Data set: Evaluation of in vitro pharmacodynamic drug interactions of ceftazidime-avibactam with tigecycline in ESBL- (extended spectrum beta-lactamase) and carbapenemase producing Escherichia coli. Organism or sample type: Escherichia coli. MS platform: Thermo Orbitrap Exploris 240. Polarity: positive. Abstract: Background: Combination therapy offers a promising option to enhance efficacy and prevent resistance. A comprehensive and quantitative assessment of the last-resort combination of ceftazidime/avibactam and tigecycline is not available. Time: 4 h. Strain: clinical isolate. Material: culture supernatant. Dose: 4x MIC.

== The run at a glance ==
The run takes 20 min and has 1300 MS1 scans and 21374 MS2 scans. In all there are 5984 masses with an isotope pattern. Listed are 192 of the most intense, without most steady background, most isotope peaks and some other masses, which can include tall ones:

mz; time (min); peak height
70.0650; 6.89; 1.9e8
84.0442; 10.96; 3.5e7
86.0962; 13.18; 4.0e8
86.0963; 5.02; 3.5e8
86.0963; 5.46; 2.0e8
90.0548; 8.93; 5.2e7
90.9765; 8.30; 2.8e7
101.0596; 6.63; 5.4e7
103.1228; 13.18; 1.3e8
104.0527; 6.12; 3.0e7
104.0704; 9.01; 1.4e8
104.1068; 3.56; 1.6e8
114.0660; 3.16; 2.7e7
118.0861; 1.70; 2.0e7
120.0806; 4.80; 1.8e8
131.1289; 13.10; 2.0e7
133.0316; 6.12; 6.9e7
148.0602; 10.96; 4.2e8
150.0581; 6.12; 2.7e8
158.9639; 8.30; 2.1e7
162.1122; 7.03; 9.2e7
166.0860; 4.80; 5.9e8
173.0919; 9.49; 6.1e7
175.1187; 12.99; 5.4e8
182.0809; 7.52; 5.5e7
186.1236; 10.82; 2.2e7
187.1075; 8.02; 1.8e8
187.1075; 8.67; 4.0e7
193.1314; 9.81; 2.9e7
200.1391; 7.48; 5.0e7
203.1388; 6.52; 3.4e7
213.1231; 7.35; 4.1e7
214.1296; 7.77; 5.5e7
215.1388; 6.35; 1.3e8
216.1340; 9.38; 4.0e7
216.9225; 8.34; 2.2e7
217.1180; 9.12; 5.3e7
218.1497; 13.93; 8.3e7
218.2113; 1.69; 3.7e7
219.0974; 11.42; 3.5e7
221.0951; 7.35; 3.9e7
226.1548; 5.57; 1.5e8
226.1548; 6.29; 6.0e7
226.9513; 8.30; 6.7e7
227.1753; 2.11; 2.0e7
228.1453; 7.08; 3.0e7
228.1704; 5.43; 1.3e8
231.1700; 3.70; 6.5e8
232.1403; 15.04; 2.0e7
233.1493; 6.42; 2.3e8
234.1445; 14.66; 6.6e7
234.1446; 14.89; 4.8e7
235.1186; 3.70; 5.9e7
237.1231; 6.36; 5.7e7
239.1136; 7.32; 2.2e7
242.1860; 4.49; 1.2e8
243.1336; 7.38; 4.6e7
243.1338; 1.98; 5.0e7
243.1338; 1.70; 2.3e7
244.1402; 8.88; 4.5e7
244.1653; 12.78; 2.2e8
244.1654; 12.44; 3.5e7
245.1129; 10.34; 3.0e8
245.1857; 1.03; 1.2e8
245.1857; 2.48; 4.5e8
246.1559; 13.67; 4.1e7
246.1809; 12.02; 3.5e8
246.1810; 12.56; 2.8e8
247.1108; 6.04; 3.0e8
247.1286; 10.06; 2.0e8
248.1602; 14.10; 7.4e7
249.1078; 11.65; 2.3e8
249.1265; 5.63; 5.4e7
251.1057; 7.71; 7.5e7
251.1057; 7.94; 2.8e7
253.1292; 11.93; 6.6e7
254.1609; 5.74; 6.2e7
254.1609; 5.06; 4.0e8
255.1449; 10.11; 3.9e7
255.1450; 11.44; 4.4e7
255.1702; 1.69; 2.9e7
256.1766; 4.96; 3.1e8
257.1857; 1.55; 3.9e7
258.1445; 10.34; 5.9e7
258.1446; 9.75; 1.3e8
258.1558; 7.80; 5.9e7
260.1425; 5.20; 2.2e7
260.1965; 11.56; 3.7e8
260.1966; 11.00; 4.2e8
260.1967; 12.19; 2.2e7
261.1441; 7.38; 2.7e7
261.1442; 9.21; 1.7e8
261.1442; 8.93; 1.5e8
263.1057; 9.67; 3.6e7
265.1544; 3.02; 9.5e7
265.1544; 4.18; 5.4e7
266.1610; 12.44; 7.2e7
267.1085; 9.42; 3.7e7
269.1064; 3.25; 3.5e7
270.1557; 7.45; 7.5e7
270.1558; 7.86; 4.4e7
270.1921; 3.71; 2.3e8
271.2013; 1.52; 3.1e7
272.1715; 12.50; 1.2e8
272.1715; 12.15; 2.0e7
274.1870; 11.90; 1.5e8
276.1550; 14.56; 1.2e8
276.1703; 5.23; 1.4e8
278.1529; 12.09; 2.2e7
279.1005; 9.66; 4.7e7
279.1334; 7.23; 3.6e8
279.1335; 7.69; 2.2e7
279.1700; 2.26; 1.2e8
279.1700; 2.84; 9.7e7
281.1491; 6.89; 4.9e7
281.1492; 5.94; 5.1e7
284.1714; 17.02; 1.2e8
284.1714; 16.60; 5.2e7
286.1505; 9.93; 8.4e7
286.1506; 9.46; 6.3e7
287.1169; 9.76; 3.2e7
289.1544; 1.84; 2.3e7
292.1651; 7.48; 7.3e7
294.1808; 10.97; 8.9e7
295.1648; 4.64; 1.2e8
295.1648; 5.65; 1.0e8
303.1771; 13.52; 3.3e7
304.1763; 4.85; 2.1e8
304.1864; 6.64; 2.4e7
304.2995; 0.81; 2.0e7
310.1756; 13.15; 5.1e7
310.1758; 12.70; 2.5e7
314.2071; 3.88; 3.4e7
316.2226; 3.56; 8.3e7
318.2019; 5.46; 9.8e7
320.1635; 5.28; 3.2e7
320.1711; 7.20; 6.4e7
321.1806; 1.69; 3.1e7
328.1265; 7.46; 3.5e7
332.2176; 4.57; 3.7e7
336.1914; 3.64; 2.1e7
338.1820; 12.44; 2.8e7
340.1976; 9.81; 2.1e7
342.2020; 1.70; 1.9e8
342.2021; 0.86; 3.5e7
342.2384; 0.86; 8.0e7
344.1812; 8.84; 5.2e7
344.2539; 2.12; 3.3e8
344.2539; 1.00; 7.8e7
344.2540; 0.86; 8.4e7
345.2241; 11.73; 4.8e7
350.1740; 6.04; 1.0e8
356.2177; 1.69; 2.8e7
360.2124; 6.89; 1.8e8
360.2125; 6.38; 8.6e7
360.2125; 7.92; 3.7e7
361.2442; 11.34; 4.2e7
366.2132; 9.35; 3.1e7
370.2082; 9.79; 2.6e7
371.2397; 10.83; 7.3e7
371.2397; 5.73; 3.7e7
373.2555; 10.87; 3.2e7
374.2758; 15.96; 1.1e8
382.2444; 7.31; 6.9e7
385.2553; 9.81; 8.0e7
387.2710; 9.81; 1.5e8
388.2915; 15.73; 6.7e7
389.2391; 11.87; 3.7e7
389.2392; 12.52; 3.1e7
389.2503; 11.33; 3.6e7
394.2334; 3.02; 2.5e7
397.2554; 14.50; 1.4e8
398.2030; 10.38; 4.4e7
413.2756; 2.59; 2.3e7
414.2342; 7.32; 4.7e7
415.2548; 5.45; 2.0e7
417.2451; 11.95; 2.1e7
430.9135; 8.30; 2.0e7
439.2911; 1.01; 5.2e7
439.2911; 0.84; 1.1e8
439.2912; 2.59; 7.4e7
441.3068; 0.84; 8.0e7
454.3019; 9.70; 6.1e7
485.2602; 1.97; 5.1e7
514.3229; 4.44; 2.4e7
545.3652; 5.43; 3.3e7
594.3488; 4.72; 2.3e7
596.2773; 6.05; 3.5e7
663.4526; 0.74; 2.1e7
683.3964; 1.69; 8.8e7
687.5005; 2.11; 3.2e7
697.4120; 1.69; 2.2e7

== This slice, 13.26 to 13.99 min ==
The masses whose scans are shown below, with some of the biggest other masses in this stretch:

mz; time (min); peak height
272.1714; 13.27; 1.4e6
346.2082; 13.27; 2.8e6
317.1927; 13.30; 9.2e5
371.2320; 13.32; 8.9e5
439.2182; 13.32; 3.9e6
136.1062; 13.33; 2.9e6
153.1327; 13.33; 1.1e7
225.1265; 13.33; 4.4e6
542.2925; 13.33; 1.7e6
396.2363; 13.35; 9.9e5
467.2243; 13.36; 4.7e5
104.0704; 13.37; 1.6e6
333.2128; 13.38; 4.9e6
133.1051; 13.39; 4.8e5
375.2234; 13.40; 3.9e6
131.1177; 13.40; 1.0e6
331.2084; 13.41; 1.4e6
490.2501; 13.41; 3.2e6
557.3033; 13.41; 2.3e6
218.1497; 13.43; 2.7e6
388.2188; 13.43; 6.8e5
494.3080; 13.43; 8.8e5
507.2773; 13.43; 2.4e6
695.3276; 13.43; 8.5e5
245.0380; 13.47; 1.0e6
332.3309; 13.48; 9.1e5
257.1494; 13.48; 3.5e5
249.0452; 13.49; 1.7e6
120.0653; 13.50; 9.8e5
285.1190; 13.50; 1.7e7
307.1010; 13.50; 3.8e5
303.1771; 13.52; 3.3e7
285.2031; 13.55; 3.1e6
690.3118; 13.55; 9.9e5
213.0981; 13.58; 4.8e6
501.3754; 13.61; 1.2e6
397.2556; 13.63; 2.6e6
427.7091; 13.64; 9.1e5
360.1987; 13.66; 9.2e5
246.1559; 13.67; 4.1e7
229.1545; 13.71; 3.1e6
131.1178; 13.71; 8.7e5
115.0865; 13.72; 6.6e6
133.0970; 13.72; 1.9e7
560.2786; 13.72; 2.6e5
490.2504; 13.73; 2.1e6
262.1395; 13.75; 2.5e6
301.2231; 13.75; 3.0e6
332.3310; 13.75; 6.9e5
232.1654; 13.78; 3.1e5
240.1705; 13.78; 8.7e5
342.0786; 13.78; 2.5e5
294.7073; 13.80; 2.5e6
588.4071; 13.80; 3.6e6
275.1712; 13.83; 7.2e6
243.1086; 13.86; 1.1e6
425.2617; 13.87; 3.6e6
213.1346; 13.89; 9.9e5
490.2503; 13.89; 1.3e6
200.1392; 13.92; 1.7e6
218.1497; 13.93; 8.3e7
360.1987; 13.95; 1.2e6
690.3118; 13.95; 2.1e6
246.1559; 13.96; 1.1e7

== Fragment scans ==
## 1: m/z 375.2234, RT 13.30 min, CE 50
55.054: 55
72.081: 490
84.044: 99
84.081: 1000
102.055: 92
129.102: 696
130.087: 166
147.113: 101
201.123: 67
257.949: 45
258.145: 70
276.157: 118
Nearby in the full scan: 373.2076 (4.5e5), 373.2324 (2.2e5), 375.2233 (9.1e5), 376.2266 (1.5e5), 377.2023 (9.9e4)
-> Tentatively glutamylvalyllysine, CC(C)C(NC(=O)C(N)CCC(=O)O)C(=O)NC(CCCCN)C(=O)O or a related isomer (C16H30N4O6, [M+H]+). Likely class: Polypeptides.
Peak assignments: 258.145 C11H20N3O4+ | 201.123 C9H17N2O3+ | 147.113 C6H15N2O2+ | 130.087 C6H12NO2+ | 129.102 C6H13N2O+ | 102.055 C4H8NO2+ | 84.081 C5H10N+ | 84.044 C4H6NO+ | 72.081 C4H10N+ | 55.054 C4H7+
Possible structures for C16H30N4O6 [M+H]+ (probability): glutamylvalyllysine, CC(C)C(NC(=O)C(N)CCC(=O)O)C(=O)NC(CCCCN)C(=O)O, p=34% | other, p=66%

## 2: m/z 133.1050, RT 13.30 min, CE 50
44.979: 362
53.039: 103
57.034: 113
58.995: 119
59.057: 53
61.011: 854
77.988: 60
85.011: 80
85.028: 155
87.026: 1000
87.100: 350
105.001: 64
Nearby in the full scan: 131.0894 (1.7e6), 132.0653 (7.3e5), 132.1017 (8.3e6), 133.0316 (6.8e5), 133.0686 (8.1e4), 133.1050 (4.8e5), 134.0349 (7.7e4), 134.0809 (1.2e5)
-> Tentative composition C6H14NO2+. What was isolated is the M+1 isotope of that ion. The spectrum may be mixed.

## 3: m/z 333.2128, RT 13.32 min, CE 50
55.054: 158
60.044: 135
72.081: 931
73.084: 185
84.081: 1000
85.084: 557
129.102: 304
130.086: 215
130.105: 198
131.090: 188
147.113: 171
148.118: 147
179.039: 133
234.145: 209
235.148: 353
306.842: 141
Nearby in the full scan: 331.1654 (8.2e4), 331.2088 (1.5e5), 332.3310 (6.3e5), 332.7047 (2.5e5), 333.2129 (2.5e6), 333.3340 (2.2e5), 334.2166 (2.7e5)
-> C14H29N4O5+; most likely C14H28N4O5 as [M+H]+. No structure assigned. Likely class: Polypeptides.
Peak assignments: 234.145 C9H20N3O4+ (C5H9NO lost) | 147.113 C6H15N2O2+ | 130.086 C6H12NO2+ | 129.102 C6H13N2O+ | 84.081 C5H10N+ | 72.081 C4H10N+ | 60.044 C2H6NO+ | 55.054 C4H7+
Possible structures for C14H28N4O5 [M+H]+ (probability): valylseryllysine, CC(C)C(N)C(=O)NC(CO)C(=O)NC(CCCCN)C(=O)O, p=49% | other, p=51%

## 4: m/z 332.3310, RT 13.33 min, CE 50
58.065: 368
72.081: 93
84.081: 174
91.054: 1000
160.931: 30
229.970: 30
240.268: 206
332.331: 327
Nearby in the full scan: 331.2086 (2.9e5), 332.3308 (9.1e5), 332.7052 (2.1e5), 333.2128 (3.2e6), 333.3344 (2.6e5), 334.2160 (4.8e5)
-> Ion formula C23H42N+; adduct and structure open. Likely class: Benzene and substituted derivatives.
Peak assignments: 332.331 precursor | 240.268 C16H34N+ (C7H8 lost) | 91.054 C7H7+ | 84.081 C5H10N+ | 72.081 C4H10N+ | 58.065 C3H8N+

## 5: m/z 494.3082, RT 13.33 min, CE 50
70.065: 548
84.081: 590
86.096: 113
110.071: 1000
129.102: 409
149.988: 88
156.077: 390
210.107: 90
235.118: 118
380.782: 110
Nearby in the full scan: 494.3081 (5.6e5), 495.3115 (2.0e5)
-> C23H40N7O5+; most likely C23H39N7O5 as [M+H]+. No structure assigned. Likely class: Polypeptides.
Peak assignments: 235.118 C11H15N4O2+ | 210.107 C6H16N3O5+ | 156.077 C6H10N3O2+ | 129.102 C6H13N2O+ | 110.071 C5H8N3+ | 86.096 C5H12N+ | 84.081 C5H10N+ | 70.065 C4H8N+

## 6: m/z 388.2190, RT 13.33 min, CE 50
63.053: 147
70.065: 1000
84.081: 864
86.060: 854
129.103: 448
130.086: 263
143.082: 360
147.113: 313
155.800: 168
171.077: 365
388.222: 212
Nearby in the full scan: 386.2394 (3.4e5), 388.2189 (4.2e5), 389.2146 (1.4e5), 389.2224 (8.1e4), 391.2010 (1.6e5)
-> C16H30N5O6+; most likely C16H29N5O6 as [M+H]+. No structure assigned. Likely class: Polypeptides.
Peak assignments: 388.222 precursor | 171.077 C7H11N2O3+ | 147.113 C6H15N2O2+ | 143.082 C6H11N2O2+ | 130.086 C6H12NO2+ | 129.103 C6H13N2O+ | 86.060 C4H8NO+ | 84.081 C5H10N+ | 70.065 C4H8N+

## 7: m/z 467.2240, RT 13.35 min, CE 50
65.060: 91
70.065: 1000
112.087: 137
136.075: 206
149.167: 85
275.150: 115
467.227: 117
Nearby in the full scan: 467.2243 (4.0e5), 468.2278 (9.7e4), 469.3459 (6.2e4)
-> Tentatively Arg-Tyr-Glu, NC(N)=NCCCC(N)C(=O)NC(Cc1ccc(O)cc1)C(=O)NC(CCC(=O)O)C(=O)O or a related isomer (C20H30N6O7, [M+H]+). Likely class: Polypeptides.
Peak assignments: 467.227 precursor | 275.150 C14H19N4O2+ | 136.075 C8H10NO+ | 112.087 C5H10N3+ | 70.065 C4H8N+
Possible structures for C20H30N6O7 [M+H]+ (probability): Arg-Tyr-Glu, NC(N)=NCCCC(N)C(=O)NC(Cc1ccc(O)cc1)C(=O)NC(CCC(=O)O)C(=O)O, p=30% | other, p=70%

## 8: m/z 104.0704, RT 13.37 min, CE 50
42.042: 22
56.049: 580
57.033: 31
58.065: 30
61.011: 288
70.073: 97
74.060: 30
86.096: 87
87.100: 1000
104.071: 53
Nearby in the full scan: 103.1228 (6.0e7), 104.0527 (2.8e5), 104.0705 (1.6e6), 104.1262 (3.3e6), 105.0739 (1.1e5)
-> C4H10NO2+; most likely C4H9NO2 as [M+H]+. No structure assigned. Some main peaks are unassigned, so the spectrum may be mixed. The spectrum may be mixed.

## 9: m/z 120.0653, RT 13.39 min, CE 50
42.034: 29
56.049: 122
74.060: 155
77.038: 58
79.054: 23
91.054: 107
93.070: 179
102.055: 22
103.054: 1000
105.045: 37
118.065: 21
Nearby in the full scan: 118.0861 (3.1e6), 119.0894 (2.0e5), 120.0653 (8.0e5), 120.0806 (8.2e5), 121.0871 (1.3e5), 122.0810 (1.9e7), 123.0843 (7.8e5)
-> Ion formula C4H10NO3+; adduct and structure open. The spectrum may be mixed.

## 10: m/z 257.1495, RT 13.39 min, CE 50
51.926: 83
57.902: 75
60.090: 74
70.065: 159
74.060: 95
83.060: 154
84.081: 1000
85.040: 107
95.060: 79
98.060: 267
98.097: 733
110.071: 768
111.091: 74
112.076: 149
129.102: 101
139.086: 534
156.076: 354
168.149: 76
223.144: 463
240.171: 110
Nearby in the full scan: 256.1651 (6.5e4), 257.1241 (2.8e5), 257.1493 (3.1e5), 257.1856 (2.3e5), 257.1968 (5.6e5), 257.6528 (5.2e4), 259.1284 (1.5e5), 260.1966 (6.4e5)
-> C12H21N2O4+; most likely C12H20N2O4 as [M+H]+. No structure assigned. Likely class: Carboxylic acids and derivatives. A better scan would help confirm this. The spectrum may be mixed.
Peak assignments: 139.086 C7H11N2O+ | 129.102 C6H13N2O+ | 111.091 C6H11N2+ | 98.097 C6H12N+ | 98.060 C5H8NO+ | 95.060 C5H7N2+ | 85.040 C3H5N2O+ | 84.081 C5H10N+ | 83.060 C4H7N2+ | 74.060 C3H8NO+ | 70.065 C4H8N+
Possible structures for C12H20N2O4 [M+H]+ (probability): CCC(C)C(NC(=O)CN1CCCC1=O)C(=O)O, p=9% | CC(C)CC(NC(=O)C1CCCN1C=O)C(=O)O (in silico), p=5% | CCC(C)C(NC(=O)C1CCCN1C=O)C(=O)O (in silico), p=5% | CC(C)CC(NC(=O)CN1CCCC1=O)C(=O)O, p=3% | other, p=78%

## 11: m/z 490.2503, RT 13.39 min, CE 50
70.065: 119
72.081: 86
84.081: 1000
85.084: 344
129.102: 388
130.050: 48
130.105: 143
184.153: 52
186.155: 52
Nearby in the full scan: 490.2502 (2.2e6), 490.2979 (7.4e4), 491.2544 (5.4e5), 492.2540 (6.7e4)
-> Tentative composition C20H36N5O9+.
Peak assignments: 130.050 C5H8NO3+ | 129.102 C6H13N2O+ | 84.081 C5H10N+ | 72.081 C4H10N+ | 70.065 C4H8N+

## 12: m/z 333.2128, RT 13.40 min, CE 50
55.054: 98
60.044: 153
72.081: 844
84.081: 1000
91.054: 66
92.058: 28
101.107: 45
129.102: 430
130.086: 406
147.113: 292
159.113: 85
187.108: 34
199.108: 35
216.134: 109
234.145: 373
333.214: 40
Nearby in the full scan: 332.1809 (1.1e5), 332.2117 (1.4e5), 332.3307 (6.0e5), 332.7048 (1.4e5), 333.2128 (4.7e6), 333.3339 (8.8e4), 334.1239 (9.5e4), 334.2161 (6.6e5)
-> Tentatively valylseryllysine, CC(C)C(N)C(=O)NC(CO)C(=O)NC(CCCCN)C(=O)O or a related isomer (C14H28N4O5, [M+H]+). Likely class: Polypeptides.
Peak assignments: 333.214 precursor | 234.145 C9H20N3O4+ (C5H9NO lost) | 216.134 C9H18N3O3+ | 159.113 C7H15N2O2+ | 147.113 C6H15N2O2+ | 130.086 C6H12NO2+ | 129.102 C6H13N2O+ | 101.107 C5H13N2+ | 91.054 C7H7+ | 84.081 C5H10N+ | 72.081 C4H10N+ | 60.044 C2H6NO+ | 55.054 C4H7+

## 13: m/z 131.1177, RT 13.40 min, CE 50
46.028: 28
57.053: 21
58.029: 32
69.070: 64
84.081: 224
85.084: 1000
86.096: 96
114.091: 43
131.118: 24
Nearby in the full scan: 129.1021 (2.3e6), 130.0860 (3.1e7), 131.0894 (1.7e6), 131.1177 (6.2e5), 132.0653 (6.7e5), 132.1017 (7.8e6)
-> C6H15N2O+; most likely C6H14N2O as [M+H]+. No structure assigned. Some main peaks are unassigned, so the spectrum may be mixed. The spectrum may be mixed.

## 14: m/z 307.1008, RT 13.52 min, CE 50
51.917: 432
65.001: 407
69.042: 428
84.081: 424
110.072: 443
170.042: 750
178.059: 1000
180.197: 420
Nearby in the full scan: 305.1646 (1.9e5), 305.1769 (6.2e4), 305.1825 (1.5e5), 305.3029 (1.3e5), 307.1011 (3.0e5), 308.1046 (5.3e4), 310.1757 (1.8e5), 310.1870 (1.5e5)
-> C11H16N4NaO5+; most likely C11H16N4O5 as [M+Na]+. No structure assigned. Likely class: Carboxylic acids and derivatives. Another ion of the same compound would help confirm this.
Peak assignments: 178.059 C6H9N3NaO2+ | 170.042 C5H9NNaO4+ | 110.072 C5H8N3+ | 84.081 C5H10N+ | 65.001 C4HO+

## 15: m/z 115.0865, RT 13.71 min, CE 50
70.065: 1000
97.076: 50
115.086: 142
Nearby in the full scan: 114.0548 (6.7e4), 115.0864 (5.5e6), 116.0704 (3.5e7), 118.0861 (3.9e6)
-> Ion formula C5H11N2O+; adduct and structure open. Likely class: Carboxylic acids and derivatives.
Peak assignments: 115.086 precursor | 97.076 C5H9N2+ (H2O lost) | 70.065 C4H8N+ (CH3NO lost)
Possible structures (probability): 3-aminopiperidin-2-one, NC1CCCNC1=O as [M+H]+, p=27% | Ornithine, NCCCC(N)C(=O)O as [M+H-H2O]+, p=27% | prolinamide, NC(=O)C1CCCN1 as [M+H]+, p=7% | other, p=39%

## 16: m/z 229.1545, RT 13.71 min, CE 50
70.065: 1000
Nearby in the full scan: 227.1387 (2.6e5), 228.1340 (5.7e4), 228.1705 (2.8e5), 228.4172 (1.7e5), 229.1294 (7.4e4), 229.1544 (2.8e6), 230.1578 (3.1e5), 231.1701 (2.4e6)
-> Ion formula C11H21N2O3+; adduct and structure open. Possibly formed in the source.
Peak assignments: 70.065 C4H8N+

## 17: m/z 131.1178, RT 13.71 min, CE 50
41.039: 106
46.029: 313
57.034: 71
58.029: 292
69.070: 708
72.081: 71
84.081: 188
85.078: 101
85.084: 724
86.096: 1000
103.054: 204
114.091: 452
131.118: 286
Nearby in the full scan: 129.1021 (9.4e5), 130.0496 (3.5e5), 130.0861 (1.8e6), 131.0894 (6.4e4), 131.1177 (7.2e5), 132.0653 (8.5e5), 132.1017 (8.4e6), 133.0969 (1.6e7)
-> C6H15N2O+; most likely C6H14N2O as [M+H]+. No structure assigned. Likely class: Carboxylic acids and derivatives.
Peak assignments: 131.118 precursor | 114.091 C6H12NO+ (NH3 lost) | 86.096 C5H12N+ (CH3NO lost) | 84.081 C5H10N+ (CH5NO lost) | 72.081 C4H10N+ (C2H5NO lost) | 69.070 C5H9+ (CH6N2O lost) | 58.029 C2H4NO+ (C4H11N lost) | 57.034 C3H5O+ (C3H10N2 lost) | 46.029 CH4NO+ (C5H11N lost) | 41.039 C3H5+ (C3H10N2O lost)
Possible structures for C6H14N2O [M+H]+ (probability): N-(5-aminopentyl)formamide, NCCCCCNC=O, p=45% | other, p=55%

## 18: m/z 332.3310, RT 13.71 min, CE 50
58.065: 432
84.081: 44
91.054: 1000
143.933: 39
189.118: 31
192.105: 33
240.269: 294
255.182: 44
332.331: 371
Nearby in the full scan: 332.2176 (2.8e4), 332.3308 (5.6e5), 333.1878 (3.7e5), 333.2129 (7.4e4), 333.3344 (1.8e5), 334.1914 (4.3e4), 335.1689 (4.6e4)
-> Benzyl-dimethyl-tetradecylammonium, CCCCCCCCCCCCCC[N+](C)(C)Cc1ccccc1 or a close isomer (C23H42N, [M]+). Likely class: Benzene and substituted derivatives.
Peak assignments: 332.331 precursor | 240.269 C16H34N+ (C7H8 lost) | 91.054 C7H7+ | 84.081 C5H10N+ | 58.065 C3H8N+

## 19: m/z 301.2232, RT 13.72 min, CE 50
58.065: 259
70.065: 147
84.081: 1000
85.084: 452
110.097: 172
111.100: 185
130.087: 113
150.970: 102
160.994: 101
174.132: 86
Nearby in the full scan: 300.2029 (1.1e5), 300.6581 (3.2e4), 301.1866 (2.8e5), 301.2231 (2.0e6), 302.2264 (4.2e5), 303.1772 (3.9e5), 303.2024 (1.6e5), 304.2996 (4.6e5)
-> Ion formula C14H29N4O3+; adduct and structure open. Another ion of the same compound would help confirm this.
Peak assignments: 110.097 C7H12N+ | 84.081 C5H10N+ | 70.065 C4H8N+ | 58.065 C3H8N+

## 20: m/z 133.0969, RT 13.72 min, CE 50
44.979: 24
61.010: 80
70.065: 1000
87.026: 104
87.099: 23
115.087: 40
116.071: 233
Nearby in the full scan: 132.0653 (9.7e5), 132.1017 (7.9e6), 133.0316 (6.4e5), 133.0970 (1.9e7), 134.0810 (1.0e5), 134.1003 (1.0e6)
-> [M+H]+ of C5H12N2O2, probably Ornithine, NCCCC(N)C(=O)O. Likely class: Carboxylic acids and derivatives.
Peak assignments: 116.071 C5H10NO2+ (NH3 lost) | 70.065 C4H8N+ (CH5NO2 lost)
Possible structures for C5H12N2O2 [M+H]+ (probability): Ornithine, NCCCC(N)C(=O)O, p=81% | other, p=19%

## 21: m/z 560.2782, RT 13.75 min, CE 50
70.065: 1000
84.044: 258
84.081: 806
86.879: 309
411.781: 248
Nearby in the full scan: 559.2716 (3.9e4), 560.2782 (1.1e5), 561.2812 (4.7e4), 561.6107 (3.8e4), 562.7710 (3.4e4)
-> Low-mass fragments fit 84.081 C5H10N+, 70.065 C4H8N+. Commonly read as 84.081 (lysine or pipecolate immonium), 70.065 (proline immonium), though other structures fit.

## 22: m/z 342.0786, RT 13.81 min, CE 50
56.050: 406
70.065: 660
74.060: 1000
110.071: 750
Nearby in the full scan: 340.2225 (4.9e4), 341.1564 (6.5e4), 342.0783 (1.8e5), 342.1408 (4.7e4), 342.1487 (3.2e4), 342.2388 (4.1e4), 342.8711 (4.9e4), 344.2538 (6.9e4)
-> C10H20N3O6S2+; most likely C10H19N3O6S2 as [M+H]+. No structure assigned. Likely class: Carboxylic acids and derivatives.
Peak assignments: 110.071 C5H8N3+ | 74.060 C3H8NO+ | 70.065 C4H8N+ | 56.050 C3H6N+
Possible structures for C10H19N3O6S2 [M+H]+ (probability): CC(O)C(N)C(=O)NC(CSSCC(N)C(=O)O)C(=O)O (in silico), p=20% | other, p=80%

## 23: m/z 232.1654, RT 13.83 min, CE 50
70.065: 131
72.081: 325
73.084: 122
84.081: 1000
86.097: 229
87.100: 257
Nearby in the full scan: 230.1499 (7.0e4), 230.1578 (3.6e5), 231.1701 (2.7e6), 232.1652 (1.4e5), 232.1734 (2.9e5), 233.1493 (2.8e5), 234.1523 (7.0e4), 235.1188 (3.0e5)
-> Ion formula C10H22N3O3+; adduct and structure open. Likely class: Carboxylic acids and derivatives.
Peak assignments: 86.097 C5H12N+ | 84.081 C5H10N+ | 72.081 C4H10N+ | 70.065 C4H8N+

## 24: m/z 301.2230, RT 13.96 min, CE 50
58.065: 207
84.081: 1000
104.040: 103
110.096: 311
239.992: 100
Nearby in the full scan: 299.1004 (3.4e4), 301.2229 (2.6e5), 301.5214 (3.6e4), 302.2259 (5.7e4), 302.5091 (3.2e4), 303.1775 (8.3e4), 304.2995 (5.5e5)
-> Tentative composition C14H29N4O3+.
Peak assignments: 110.096 C7H12N+ | 84.081 C5H10N+ | 58.065 C3H8N+

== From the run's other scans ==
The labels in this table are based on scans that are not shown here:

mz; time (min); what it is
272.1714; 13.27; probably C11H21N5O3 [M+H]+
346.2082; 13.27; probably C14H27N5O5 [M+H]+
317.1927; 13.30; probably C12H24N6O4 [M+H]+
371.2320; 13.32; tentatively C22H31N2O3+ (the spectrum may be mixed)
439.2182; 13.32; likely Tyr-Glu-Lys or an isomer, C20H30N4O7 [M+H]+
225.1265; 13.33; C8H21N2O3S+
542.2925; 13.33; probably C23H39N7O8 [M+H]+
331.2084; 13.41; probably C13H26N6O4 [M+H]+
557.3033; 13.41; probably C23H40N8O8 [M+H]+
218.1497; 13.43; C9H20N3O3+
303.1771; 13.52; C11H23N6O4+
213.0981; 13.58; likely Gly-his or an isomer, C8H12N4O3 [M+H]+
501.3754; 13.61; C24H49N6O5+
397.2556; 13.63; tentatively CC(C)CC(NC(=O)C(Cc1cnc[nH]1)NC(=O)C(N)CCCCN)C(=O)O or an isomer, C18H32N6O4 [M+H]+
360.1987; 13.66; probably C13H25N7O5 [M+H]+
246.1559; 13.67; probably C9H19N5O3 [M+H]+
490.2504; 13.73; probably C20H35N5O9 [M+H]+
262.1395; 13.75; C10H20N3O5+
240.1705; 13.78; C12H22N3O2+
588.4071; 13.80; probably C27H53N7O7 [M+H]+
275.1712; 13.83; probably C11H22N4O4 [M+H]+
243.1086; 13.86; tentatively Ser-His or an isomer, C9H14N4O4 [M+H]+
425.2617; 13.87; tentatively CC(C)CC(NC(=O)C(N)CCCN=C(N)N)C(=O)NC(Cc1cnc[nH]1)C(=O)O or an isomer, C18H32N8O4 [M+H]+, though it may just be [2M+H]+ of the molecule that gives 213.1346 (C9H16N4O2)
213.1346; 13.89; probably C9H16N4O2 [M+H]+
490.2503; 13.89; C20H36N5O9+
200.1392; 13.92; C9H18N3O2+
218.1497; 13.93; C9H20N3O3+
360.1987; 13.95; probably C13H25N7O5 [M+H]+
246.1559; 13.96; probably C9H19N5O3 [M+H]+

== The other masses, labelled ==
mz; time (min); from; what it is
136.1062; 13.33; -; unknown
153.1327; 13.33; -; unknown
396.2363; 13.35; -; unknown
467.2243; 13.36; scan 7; tentatively Arg-Tyr-Glu or an isomer, C20H30N6O7 [M+H]+
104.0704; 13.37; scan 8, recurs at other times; probably C4H9NO2 [M+H]+ (the spectrum may be mixed) (perhaps background, or a peak's tail)
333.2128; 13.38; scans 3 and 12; tentatively valylseryllysine or an isomer, C14H28N4O5 [M+H]+
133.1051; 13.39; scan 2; perhaps an isotope peak of C6H14NO2+
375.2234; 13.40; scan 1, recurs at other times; tentatively glutamylvalyllysine or an isomer, C16H30N4O6 [M+H]+ (perhaps background, or a peak's tail)
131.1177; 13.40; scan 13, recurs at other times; probably C6H14N2O [M+H]+ (the spectrum may be mixed) (perhaps background, or a peak's tail)
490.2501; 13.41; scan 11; tentatively C20H36N5O9+
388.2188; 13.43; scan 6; probably C16H29N5O6 [M+H]+
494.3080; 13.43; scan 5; probably C23H39N7O5 [M+H]+
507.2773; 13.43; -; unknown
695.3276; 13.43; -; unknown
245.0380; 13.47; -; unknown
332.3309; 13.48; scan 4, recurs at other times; C23H42N+ (perhaps background, or a peak's tail)
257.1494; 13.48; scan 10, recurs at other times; probably C12H20N2O4 [M+H]+ (the spectrum may be mixed) (perhaps background, or a peak's tail)
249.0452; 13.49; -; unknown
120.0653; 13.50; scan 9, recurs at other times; probably C4H10NO3+ (the spectrum may be mixed) (perhaps background, or a peak's tail)
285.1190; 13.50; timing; probably [M+H]+ of the molecule that gives 307.1010 (C11H16N4O5)
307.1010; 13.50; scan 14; probably C11H16N4O5 [M+Na]+
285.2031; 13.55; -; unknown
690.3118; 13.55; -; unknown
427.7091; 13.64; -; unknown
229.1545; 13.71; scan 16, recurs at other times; C11H21N2O3+ (perhaps background, or a peak's tail)
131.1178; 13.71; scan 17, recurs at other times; probably C6H14N2O [M+H]+ (perhaps background, or a peak's tail)
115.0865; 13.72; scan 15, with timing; probably [M+H-H2O]+ of the molecule that gives 133.0970 (likely Ornithine)
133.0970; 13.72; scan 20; likely Ornithine, C5H12N2O2 [M+H]+
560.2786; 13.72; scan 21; unknown
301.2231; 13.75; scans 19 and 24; probably C14H29N4O3+
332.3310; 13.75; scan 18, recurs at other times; Benzyl-dimethyl-tetradecylammonium or an isomer, C23H42N [M]+, usually a lab contaminant (perhaps background, or a peak's tail)
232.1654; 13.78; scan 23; C10H22N3O3+
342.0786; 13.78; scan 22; probably C10H19N3O6S2 [M+H]+
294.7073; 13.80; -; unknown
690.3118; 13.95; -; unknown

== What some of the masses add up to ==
- At 13.50 min, 2 masses probably come from one molecule, C11H16N4O5: 307.1010 [M+Na]+ and 285.1190 [M+H]+.
- At 13.72 min, 2 masses probably come from one molecule, likely Ornithine (C5H12N2O2): 133.0970 [M+H]+ and 115.0865 [M+H-H2O]+.